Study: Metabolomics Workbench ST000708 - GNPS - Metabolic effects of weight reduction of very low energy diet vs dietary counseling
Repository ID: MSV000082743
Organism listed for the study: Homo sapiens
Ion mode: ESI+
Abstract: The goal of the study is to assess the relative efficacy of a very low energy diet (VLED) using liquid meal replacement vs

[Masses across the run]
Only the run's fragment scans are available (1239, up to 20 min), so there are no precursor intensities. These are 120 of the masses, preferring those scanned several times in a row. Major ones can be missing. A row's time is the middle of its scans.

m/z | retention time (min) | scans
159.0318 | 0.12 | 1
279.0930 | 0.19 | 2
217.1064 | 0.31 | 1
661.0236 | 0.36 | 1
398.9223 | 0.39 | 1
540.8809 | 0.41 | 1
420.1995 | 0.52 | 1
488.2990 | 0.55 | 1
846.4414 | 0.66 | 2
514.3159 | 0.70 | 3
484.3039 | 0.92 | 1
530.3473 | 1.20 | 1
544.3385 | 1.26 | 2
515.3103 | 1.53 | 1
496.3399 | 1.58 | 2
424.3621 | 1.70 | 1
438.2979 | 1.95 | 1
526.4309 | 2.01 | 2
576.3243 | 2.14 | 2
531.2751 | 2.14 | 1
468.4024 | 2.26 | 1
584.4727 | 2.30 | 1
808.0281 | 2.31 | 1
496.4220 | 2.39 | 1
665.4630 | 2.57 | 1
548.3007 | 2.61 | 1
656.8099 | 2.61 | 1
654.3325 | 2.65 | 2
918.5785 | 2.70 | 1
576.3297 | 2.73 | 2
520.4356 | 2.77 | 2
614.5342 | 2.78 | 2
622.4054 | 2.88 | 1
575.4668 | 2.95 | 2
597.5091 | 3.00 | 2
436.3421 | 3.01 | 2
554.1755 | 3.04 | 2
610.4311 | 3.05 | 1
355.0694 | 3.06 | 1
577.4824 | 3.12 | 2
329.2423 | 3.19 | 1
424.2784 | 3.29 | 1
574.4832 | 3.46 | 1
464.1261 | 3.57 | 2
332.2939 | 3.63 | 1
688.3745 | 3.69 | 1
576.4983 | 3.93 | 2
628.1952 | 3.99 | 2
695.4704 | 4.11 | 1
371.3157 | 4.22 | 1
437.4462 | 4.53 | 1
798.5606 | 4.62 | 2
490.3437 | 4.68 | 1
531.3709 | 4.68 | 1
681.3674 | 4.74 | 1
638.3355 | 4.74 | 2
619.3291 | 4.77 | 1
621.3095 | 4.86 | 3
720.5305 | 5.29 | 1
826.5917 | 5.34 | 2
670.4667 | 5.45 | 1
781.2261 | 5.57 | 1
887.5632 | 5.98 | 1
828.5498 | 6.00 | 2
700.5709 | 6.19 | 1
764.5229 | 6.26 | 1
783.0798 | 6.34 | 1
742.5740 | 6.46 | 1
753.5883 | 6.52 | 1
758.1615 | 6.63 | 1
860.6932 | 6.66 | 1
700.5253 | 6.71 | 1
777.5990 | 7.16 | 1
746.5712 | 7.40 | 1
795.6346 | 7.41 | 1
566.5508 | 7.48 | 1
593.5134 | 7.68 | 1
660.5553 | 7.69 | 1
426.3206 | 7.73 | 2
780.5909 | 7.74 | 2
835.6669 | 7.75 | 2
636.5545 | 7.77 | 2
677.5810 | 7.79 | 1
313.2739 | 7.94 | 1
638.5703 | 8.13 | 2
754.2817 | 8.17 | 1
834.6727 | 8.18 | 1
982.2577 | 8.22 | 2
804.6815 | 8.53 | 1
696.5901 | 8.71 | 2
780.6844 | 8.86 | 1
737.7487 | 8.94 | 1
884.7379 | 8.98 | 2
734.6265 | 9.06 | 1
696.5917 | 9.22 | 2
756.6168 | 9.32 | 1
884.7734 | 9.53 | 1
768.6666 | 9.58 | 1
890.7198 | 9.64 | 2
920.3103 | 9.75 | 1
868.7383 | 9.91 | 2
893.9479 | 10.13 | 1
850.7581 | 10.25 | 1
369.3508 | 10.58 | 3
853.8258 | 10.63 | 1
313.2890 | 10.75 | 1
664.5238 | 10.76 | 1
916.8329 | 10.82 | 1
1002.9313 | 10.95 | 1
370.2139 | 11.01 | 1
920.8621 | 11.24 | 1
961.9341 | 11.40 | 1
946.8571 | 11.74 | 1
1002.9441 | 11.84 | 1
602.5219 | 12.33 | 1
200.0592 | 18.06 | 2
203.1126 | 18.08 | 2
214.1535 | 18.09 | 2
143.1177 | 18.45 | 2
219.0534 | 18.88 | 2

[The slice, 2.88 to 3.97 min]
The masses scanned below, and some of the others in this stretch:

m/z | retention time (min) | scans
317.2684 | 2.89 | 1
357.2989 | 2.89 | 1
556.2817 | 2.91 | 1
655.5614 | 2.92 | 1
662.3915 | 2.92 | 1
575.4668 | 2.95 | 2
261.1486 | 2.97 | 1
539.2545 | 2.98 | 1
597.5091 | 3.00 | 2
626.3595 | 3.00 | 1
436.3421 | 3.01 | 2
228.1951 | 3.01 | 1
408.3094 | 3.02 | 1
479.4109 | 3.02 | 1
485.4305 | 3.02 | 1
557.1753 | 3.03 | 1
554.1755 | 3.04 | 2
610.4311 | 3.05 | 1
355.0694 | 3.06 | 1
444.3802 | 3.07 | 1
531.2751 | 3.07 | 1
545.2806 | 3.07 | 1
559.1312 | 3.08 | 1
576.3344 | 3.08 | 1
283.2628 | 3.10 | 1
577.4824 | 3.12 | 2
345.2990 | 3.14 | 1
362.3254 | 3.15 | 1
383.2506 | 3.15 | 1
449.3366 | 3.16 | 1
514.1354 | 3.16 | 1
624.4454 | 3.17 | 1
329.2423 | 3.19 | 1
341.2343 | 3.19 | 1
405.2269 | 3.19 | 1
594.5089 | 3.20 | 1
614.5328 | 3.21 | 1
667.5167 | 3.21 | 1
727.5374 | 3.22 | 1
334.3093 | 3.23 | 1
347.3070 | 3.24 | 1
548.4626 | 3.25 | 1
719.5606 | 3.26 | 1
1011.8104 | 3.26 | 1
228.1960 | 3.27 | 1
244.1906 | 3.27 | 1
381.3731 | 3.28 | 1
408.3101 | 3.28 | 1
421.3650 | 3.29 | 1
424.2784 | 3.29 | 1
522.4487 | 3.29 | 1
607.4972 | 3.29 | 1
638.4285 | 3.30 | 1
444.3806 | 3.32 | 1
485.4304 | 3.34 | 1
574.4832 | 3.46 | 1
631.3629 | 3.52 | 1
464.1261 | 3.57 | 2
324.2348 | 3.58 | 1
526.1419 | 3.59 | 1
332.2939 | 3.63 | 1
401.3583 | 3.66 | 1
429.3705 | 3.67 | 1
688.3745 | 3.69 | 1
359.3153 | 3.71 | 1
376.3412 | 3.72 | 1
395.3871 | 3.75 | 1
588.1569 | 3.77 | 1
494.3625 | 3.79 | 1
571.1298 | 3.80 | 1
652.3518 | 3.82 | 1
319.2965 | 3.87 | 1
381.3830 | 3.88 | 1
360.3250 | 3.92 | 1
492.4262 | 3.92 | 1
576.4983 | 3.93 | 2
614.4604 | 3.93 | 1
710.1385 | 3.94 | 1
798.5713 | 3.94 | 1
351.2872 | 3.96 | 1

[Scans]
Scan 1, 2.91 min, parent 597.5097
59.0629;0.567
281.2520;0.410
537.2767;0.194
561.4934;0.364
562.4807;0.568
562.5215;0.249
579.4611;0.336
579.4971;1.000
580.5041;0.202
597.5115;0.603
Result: Losses from the precursor: H2O to 579.4971. Ion formula probably C36H69O6+. Another ion of the same compound would help confirm this.

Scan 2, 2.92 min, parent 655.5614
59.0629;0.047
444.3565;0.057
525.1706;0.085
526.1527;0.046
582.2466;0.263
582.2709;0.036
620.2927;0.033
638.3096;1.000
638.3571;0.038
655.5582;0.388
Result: Ion formula C38H75N2O6+; adduct and structure open. Another ion of the same compound would help confirm this. Some main peaks are unassigned, so the spectrum may be mixed.

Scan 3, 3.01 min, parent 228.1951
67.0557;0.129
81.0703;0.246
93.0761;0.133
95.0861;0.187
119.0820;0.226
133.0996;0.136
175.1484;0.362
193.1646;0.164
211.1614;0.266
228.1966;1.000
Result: Ion formula C13H26NO2+; adduct and structure open. This scan alone may not settle the call.

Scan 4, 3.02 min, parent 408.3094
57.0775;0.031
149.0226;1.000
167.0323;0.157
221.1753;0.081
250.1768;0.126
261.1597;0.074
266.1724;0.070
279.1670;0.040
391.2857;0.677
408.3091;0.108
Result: Ion C24H42NO4+, likely [M+NH4]+ of C24H38O4; structure open. Likely class: Benzene and substituted derivatives.

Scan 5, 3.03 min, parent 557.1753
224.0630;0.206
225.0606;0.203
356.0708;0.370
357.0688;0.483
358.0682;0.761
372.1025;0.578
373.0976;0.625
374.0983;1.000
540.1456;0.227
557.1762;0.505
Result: Formula candidates: C19H33N4O13S+ 0.13.

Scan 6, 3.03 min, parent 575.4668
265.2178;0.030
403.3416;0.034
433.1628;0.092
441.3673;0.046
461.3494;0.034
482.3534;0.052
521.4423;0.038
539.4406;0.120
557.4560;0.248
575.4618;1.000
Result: Losses from the precursor: H2O to 557.4560. Ion formula probably C36H63O5+. This scan alone may not settle the call.

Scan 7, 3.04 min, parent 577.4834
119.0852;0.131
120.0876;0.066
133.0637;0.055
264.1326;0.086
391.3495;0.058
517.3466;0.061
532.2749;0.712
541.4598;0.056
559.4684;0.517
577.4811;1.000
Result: Ion formula probably C36H65O5+. This scan alone may not settle the call.

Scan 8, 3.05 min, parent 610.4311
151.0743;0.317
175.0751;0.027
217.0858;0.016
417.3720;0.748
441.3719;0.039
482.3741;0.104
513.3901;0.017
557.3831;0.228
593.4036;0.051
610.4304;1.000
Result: Ion C34H60NO8+, likely [M+NH4]+ of C34H56O8; structure open. Likely class: Prenol lipids.
Candidates for C34H56O8 [M+NH4]+, with the chance of each: Cc1c(OC2OC(C(=O)O)C(O)C(O)C2O)cc2c(c1C)OC(C)(CCCC(C)CCCC(C)CCCC(C)C)CC2 (in silico) 0.19; not listed 0.81

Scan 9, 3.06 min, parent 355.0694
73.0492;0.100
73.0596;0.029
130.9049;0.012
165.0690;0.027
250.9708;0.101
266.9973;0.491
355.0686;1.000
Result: Reads as siloxane background ion.

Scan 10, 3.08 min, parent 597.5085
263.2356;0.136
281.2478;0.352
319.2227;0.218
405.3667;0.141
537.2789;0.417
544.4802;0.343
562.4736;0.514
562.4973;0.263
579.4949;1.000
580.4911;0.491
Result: Losses from the precursor: H2O to 579.4949. Ion formula probably C36H69O6+.

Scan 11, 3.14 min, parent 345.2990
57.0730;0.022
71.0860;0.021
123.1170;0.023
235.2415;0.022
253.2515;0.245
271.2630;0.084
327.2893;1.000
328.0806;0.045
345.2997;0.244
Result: Ion formula C20H41O4+; adduct and structure open. Likely class: Glycerolipids.

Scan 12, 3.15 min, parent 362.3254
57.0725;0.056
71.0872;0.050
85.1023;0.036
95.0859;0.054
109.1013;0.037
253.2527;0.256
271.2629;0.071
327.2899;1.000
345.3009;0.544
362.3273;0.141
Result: Losses from the precursor: H2O + NH3 to 327.2899. Probably MG 17:0, C20H40O4, as [M+NH4]+.

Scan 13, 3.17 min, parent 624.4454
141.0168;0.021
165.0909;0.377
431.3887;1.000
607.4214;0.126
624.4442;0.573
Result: Ion C35H62NO8+, likely [M+NH4]+ of C35H58O8; structure open. Likely class: Prenol lipids.
Candidates for C35H58O8 [M+NH4]+, with the chance of each: Cc1c(C)c2c(c(C)c1OC1OC(C(=O)O)C(O)C(O)C1O)CCC(C)(CCCC(C)CCCC(C)CCCC(C)C)O2 (in silico) 0.23; not listed 0.77

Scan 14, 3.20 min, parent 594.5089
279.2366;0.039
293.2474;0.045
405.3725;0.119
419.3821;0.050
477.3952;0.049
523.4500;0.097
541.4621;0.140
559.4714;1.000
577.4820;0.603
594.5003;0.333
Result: Losses from the precursor: NH3 to 577.4820, H2O + NH3 to 559.4714. Ion C36H68NO5+, likely [M+NH4]+ of C36H64O5; structure open.

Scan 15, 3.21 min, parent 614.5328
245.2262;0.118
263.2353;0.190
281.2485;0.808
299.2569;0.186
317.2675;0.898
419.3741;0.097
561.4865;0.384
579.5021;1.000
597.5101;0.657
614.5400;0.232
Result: Ion C36H72NO6+, likely [M+NH4]+ of C36H68O6; structure open.

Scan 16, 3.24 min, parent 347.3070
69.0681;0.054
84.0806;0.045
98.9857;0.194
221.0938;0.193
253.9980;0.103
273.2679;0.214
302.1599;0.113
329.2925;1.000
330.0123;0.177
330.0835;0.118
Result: Ion formula probably C22H39N2O+. This scan alone may not settle the call.

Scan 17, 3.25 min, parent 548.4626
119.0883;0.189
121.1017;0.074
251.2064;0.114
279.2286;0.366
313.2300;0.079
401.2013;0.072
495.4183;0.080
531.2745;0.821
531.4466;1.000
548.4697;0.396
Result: Low-mass fragments fit 121.1017 C9H13+.

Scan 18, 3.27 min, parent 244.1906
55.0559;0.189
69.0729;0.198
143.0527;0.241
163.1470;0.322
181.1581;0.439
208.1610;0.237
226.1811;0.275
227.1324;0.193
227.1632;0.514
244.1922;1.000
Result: Losses from the precursor: NH3 to 227.1632, H2O to 226.1811. Ion formula C13H26NO3+; adduct and structure open. This scan alone may not settle the call.

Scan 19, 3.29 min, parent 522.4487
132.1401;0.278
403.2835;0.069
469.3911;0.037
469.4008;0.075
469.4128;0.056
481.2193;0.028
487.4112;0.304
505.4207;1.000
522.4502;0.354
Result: Losses from the precursor: NH3 to 505.4207, H2O + NH3 to 487.4112.

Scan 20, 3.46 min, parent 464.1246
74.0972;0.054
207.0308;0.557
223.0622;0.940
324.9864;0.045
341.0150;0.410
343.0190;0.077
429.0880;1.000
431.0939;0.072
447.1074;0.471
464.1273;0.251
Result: Reads as siloxane background ion.

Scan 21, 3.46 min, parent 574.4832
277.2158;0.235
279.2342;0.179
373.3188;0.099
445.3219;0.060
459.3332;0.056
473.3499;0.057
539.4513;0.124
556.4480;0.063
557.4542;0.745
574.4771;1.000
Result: Losses from the precursor: NH3 to 557.4542. Formula candidates: C36H64NO4+ 0.85. The first would be C36H60O4 as [M+NH4]+.

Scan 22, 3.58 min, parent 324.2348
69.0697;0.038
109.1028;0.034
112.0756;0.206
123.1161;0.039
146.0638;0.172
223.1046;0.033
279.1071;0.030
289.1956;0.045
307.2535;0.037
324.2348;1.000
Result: Ion formula probably C19H34NOS+.

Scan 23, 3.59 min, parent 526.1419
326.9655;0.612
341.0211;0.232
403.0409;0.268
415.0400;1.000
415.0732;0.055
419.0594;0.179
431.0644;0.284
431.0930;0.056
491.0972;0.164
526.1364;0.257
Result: Reads as siloxane background ion.

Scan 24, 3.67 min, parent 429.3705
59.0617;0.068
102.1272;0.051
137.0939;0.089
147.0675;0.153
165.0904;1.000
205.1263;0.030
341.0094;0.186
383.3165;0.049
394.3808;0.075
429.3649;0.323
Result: Low-mass fragments fit 102.1272 C6H16N+. Formula candidates: C29H49O2+ 0.17.

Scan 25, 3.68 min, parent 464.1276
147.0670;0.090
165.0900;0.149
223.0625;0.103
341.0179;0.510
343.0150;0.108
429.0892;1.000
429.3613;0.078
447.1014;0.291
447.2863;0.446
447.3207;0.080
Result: Reads as siloxane background ion.

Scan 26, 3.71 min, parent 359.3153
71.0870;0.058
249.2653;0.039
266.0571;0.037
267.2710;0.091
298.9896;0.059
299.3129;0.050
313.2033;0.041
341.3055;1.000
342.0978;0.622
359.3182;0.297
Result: Losses from the precursor: H2O to 341.3055. Probably MG 18:0, C21H42O4, as [M+H]+. This scan alone may not settle the call.

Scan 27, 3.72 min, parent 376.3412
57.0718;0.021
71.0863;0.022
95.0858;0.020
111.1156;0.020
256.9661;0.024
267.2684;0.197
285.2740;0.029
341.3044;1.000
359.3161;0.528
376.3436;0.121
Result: Appears at about the same time as scan 26, and together they fit one molecule, C21H42O4, as [M+H]+ there and [M+NH4]+ here. That would make the ion C21H46NO4+.

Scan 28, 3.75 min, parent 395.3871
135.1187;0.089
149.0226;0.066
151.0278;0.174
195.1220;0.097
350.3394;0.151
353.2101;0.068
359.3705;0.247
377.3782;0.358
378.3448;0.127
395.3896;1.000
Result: Losses from the precursor: H2O to 377.3782. A weak lead: FA 26:1, C26H50O2, [M+H]+.

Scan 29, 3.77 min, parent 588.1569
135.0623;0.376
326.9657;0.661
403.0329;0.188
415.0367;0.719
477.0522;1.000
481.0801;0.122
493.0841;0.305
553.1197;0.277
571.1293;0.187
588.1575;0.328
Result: Losses from the precursor: NH3 to 571.1293, H2O + NH3 to 553.1197.

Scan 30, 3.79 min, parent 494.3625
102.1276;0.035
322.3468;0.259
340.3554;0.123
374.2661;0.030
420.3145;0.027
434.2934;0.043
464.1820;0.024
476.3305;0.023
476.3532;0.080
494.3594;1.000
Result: Losses from the precursor: H2O to 476.3532. Probably LPE O-20:1, C25H52NO6P, as [M+H]+.

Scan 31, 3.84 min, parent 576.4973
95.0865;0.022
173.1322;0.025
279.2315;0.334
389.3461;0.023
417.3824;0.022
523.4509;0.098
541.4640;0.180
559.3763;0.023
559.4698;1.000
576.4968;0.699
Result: Ion C36H66NO4+, likely [M+NH4]+ of C36H62O4; structure open.

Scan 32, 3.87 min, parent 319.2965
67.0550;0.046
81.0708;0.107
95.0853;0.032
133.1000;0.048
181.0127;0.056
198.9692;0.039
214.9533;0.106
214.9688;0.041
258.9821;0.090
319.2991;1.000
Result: Low-mass fragments fit 95.0853 C7H11+, 81.0708 C6H9+, 67.0550 C5H7+.

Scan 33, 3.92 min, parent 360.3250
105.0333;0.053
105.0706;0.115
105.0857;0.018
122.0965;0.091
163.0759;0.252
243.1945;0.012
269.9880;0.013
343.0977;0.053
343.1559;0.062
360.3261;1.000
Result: Ion formula C24H42NO+; adduct and structure open.

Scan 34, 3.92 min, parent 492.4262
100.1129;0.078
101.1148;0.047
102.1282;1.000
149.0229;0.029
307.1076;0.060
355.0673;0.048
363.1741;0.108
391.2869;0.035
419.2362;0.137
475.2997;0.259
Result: Low-mass fragments fit 102.1282 C6H16N+, 100.1129 C6H14N+. Formula candidates: C27H58NO6+ 0.11.

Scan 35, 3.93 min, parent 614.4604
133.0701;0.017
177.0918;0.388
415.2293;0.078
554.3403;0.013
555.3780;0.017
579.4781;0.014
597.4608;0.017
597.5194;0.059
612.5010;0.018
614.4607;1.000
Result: Formula candidates: C34H64NO8+ 0.23.

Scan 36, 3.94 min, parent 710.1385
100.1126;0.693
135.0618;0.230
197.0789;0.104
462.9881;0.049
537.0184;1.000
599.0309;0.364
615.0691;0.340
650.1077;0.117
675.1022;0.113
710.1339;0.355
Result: Losses from the precursor: H2O + NH3 to 675.1022. Low-mass fragments fit 100.1126 C6H14N+.

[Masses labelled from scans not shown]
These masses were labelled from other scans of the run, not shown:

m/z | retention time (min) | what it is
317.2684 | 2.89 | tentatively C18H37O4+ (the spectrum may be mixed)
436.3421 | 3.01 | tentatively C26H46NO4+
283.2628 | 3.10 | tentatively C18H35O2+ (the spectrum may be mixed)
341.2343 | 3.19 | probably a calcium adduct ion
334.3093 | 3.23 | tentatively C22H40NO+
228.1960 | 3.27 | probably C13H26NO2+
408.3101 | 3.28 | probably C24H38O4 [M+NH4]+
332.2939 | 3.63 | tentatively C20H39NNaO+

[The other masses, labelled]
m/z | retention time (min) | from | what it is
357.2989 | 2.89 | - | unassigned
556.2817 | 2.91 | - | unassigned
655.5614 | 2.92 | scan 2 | probably C38H75N2O6+ (the spectrum may be mixed)
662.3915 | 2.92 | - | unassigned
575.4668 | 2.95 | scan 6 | tentatively C36H63O5+
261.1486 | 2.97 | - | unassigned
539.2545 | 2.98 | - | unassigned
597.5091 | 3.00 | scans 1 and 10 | tentatively C36H69O6+
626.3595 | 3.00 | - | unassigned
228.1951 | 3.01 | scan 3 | probably C13H26NO2+
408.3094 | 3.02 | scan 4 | probably C24H38O4 [M+NH4]+
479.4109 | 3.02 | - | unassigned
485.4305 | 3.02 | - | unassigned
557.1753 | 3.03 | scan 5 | unassigned
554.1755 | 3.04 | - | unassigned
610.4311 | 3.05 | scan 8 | probably C34H56O8 [M+NH4]+
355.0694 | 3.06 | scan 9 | probably a siloxane background ion
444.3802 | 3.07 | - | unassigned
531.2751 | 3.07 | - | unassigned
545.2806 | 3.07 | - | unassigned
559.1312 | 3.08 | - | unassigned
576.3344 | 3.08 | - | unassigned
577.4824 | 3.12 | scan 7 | tentatively C36H65O5+
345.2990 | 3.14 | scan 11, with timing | probably [M+H]+ of the molecule that gives 362.3254 (likely MG 17:0)
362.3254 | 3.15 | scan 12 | likely MG 17:0, C20H40O4 [M+NH4]+
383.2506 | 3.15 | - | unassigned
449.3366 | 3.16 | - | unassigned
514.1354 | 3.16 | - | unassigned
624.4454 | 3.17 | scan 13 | probably C35H58O8 [M+NH4]+
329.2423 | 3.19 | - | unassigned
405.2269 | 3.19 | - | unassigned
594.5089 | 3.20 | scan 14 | probably C36H64O5 [M+NH4]+
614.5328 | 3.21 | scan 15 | probably C36H68O6 [M+NH4]+
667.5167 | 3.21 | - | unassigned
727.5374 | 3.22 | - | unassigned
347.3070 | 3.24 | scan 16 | tentatively C22H39N2O+
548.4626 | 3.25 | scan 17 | unassigned
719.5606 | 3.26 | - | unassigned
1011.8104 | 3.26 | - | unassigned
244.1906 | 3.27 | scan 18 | probably C13H26NO3+
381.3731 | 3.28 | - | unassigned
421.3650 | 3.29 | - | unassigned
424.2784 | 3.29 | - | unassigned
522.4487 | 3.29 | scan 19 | unassigned
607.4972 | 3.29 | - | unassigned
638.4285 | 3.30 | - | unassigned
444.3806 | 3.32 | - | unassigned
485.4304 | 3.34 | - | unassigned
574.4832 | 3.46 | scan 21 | unassigned
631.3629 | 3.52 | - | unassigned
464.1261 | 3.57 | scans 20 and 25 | probably a siloxane background ion
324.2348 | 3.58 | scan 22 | tentatively C19H34NOS+
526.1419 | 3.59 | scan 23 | probably a siloxane background ion
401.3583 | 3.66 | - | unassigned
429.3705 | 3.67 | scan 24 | unassigned
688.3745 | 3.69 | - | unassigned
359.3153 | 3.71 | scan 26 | likely MG 18:0, C21H42O4 [M+H]+
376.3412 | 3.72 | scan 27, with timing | probably [M+NH4]+ of the molecule that gives 359.3153 (likely MG 18:0)
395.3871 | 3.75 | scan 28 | tentatively FA 26:1, C26H50O2 [M+H]+
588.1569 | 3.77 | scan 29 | unassigned
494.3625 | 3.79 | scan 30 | likely LPE O-20:1, C25H52NO6P [M+H]+
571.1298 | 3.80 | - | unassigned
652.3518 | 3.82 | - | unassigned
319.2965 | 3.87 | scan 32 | unassigned
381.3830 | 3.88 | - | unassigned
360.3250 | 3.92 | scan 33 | probably C24H42NO+
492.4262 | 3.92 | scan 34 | unassigned
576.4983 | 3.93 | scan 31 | probably C36H62O4 [M+NH4]+
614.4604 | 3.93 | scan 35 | unassigned
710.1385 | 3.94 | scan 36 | unassigned
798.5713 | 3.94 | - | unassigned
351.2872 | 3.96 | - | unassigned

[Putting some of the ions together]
- At 3.15 min, 2 masses probably come from one molecule, likely MG 17:0 (C20H40O4): 362.3254 [M+NH4]+ and 345.2990 [M+H]+.
- At 3.71 min, 2 masses probably come from one molecule, likely MG 18:0 (C21H42O4): 359.3153 [M+H]+ and 376.3412 [M+NH4]+.